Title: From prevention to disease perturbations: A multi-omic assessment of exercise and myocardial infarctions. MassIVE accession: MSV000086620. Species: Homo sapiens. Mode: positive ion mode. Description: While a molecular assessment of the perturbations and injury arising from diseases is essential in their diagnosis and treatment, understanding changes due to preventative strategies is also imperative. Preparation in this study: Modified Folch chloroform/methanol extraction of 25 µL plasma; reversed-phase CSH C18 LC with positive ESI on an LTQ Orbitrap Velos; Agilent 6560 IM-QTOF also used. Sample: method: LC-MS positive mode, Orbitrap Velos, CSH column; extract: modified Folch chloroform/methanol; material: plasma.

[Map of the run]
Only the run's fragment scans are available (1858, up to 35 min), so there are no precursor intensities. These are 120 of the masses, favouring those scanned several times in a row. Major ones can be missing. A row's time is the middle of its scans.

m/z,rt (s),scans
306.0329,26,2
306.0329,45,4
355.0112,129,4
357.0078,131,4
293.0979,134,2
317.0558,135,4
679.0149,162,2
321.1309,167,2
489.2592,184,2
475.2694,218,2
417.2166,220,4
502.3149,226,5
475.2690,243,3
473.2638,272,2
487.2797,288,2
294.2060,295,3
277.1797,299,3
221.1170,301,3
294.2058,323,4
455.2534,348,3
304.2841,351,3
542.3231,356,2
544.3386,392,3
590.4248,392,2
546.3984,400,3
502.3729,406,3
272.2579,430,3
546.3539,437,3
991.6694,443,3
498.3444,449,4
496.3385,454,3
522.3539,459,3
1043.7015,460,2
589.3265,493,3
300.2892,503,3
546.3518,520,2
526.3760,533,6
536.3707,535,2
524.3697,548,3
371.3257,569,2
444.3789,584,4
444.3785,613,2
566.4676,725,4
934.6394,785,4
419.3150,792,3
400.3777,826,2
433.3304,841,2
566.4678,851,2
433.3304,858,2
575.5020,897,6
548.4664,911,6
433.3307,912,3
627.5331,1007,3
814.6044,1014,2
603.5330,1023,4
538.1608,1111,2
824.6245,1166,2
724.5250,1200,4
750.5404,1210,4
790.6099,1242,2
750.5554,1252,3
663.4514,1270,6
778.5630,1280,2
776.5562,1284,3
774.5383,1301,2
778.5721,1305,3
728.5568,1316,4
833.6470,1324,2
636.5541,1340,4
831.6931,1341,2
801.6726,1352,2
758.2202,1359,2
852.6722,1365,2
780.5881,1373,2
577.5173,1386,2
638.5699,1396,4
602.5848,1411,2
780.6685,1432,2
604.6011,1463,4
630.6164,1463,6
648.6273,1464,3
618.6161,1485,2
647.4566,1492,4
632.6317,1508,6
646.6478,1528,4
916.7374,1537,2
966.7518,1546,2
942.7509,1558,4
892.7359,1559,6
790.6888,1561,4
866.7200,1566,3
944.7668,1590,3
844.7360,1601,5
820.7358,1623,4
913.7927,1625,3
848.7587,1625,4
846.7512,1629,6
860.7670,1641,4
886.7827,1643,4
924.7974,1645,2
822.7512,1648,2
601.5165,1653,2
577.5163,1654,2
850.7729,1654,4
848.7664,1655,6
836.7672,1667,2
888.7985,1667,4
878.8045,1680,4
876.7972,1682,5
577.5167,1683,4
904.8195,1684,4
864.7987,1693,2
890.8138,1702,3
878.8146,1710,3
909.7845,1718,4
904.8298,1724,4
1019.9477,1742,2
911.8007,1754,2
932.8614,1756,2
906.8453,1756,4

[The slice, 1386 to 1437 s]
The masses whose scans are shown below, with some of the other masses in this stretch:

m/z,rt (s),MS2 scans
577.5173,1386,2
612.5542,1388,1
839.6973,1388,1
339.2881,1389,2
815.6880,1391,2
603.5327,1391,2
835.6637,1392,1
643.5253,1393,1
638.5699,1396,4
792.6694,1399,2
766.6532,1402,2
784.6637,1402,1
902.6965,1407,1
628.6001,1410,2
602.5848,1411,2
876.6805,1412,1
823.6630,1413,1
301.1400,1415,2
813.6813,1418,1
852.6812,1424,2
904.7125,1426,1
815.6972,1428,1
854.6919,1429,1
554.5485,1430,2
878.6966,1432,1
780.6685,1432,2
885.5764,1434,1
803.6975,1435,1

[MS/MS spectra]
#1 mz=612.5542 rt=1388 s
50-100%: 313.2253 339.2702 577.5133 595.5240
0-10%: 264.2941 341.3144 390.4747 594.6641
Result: Tentative composition C37H74NO5+.

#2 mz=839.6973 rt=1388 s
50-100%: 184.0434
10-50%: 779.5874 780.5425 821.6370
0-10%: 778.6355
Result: A weak lead: SM 44:3;O2, C49H95N2O6P, [M+H]+. A better scan would help confirm this. Confidence 0.68.

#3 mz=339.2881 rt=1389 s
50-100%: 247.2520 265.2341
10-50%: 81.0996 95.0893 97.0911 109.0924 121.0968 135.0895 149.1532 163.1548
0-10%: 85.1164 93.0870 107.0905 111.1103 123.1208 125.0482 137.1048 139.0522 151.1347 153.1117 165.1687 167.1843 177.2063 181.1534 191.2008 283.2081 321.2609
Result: The ion is C21H39O3+. A better scan would help confirm this. Some main peaks are unassigned, so the spectrum may be mixed.

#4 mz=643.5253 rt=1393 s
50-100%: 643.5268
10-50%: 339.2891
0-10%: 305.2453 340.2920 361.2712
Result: Likely formula C39H72O5 ([M+Na]+, ion C39H72NaO5+). Confidence 0.99. Class: Glycerolipids.
Peak assignments:
m/z 305.2453 C18H34NaO2+
m/z 339.2891 C21H39O3+
m/z 361.2712 C21H38NaO3+
m/z 643.5268 C39H72NaO5+ (precursor)

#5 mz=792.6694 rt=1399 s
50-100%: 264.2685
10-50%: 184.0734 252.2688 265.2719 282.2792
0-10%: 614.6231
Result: A weak lead: HexCer 42:2;O2, C48H91NO8, [M+H-H2O]+. Confidence 0.69.
Peak assignments:
m/z 252.2688 C17H34N+
m/z 264.2685 C18H34N+
m/z 282.2792 C18H36NO+
m/z 614.6231 C42H80NO+

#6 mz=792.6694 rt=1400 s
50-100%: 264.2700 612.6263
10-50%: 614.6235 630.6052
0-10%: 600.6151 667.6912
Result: Likely formula C48H91NO8 ([M+H-H2O]+, ion C48H90NO7+). Confidence 0.78.
Peak assignments:
m/z 612.6263 C39H82NO3+
m/z 614.6235 C42H80NO+
m/z 630.6052 C38H80NO5+

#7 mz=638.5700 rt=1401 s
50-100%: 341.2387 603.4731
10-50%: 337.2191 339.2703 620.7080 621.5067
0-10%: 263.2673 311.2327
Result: Appears at about the same time as scan 4, and together they fit one molecule, C39H72O5, as [M+Na]+ there and [M+NH4]+ here. The ion is then C39H76NO5+.

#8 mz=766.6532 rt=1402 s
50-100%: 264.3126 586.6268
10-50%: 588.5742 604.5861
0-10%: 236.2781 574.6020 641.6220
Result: The ion is C46H88NO7+. A better scan would help confirm this.

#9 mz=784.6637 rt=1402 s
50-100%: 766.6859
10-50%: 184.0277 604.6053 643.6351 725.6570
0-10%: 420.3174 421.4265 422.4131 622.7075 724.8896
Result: Tentative composition C46H90NO8+. Some main peaks are unassigned, so the spectrum may be mixed.

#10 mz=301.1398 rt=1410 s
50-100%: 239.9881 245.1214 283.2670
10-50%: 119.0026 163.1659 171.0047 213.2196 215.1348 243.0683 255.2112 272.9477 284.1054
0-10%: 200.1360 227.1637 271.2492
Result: Tentative composition C16H22NaO4+. A better scan would help confirm this.

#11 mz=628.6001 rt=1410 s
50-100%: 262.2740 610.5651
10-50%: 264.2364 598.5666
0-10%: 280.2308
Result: Likely formula C42H79NO3 ([M+H-H2O]+, ion C42H78NO2+). A better scan would help confirm this. Confidence 0.92.
Peak assignments:
m/z 598.5666 C41H74O2+•
m/z 610.5651 C42H74O2+•

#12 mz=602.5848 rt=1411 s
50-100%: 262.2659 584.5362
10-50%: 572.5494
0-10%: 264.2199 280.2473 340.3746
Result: The ion is C40H76NO2+. A better scan would help confirm this. Confidence 0.98.
Peak assignments:
m/z 572.5494 C39H72O2+•

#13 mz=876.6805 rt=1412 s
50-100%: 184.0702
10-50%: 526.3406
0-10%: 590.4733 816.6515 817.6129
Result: Tentative composition C52H95NO7P+. A better scan would help confirm this.

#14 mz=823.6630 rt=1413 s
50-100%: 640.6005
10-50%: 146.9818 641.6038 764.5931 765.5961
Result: Likely formula C46H93N2O6P ([M+Na]+, ion C46H93N2NaO6P+). Confidence 0.90. Class: Sphingolipids.
Peak assignments:
m/z 146.9818 C2H5NaO4P+
m/z 764.5931 C43H84NNaO6P+ (C3H9N lost)

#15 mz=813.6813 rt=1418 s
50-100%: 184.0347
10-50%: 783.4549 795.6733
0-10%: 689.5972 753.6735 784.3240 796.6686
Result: Tentative composition C47H94N2O6P+. Some main peaks are unassigned, so the spectrum may be mixed.

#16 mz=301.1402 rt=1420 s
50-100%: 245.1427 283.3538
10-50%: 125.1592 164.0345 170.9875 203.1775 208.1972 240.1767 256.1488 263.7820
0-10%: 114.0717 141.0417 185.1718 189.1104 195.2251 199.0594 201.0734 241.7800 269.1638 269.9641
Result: Tentative composition C16H22NaO4+. A better scan would help confirm this.

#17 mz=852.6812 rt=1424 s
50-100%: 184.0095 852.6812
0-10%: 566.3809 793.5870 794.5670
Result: The ion is C50H95NO7P+. A better scan would help confirm this. Some main peaks are unassigned, so the spectrum may be mixed.

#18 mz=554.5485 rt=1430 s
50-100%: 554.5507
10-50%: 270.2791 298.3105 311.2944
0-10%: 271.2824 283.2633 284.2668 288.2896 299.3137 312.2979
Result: Tentative composition C35H72NO3+. A better scan would help confirm this. Confidence 0.80.
Peak assignments:
m/z 270.2791 C17H36NO+
m/z 283.2633 C18H35O2+
m/z 288.2896 C17H38NO2+
m/z 298.3105 C19H40NO+
m/z 311.2944 C20H39O2+
m/z 554.5507 C35H72NO3+ (precursor)

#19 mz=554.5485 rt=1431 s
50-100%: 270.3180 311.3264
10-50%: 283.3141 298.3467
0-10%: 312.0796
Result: Tentative composition C35H72NO3+. A better scan would help confirm this.

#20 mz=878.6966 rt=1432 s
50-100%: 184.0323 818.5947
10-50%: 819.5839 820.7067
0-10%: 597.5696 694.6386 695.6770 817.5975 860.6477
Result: Tentative composition C52H97NO7P+. A better scan would help confirm this. Some main peaks are unassigned, so the spectrum may be mixed.

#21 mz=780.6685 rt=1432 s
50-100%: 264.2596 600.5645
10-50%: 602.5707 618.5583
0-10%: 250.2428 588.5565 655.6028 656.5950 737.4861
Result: Likely formula C47H91NO8 ([M+H-H2O]+, ion C47H90NO7+). Confidence 0.91. Class: Sphingolipids. A better scan would help confirm this.
Peak assignments:
m/z 588.5565 C35H74NO5+
m/z 600.5645 C44H72+•
m/z 618.5583 C40H74O4+•
m/z 655.6028 C44H79O3+

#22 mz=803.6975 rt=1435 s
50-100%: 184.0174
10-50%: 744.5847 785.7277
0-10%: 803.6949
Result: Tentative composition C46H96N2O6P+. A better scan would help confirm this.

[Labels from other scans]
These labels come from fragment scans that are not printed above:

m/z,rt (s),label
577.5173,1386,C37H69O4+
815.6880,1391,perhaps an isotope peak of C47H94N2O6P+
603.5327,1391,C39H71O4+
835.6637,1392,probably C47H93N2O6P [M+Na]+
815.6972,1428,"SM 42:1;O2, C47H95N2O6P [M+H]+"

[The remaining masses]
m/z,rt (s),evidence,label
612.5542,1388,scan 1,tentatively C37H74NO5+
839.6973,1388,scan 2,"tentatively SM 44:3;O2, C49H95N2O6P [M+H]+"
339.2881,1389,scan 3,probably C21H39O3+ (the spectrum may be mixed)
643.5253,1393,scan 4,probably C39H72O5 [M+Na]+
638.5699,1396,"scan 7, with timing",probably [M+NH4]+ of the molecule that gives 643.5253 (C39H72O5)
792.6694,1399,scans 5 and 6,"tentatively HexCer 42:2;O2, C48H91NO8 [M+H-H2O]+"
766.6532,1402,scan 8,probably C46H88NO7+
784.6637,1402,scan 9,tentatively C46H90NO8+ (the spectrum may be mixed)
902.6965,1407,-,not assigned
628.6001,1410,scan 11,probably C42H79NO3 [M+H-H2O]+
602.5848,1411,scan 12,probably C40H76NO2+
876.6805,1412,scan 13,tentatively C52H95NO7P+
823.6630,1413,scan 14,probably C46H93N2O6P [M+Na]+
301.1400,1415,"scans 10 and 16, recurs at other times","tentatively C16H22NaO4+ (perhaps background, or a peak's tail)"
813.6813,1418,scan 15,tentatively C47H94N2O6P+ (the spectrum may be mixed)
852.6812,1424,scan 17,probably C50H95NO7P+ (the spectrum may be mixed)
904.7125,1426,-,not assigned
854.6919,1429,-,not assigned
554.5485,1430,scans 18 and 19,tentatively C35H72NO3+
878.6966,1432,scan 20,tentatively C52H97NO7P+ (the spectrum may be mixed)
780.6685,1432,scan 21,probably C47H91NO8 [M+H-H2O]+
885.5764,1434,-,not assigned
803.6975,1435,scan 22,tentatively C46H96N2O6P+

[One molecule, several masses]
- At 1393 s, 2 masses probably come from one molecule, C39H72O5: 643.5253 [M+Na]+ and 638.5699 [M+NH4]+.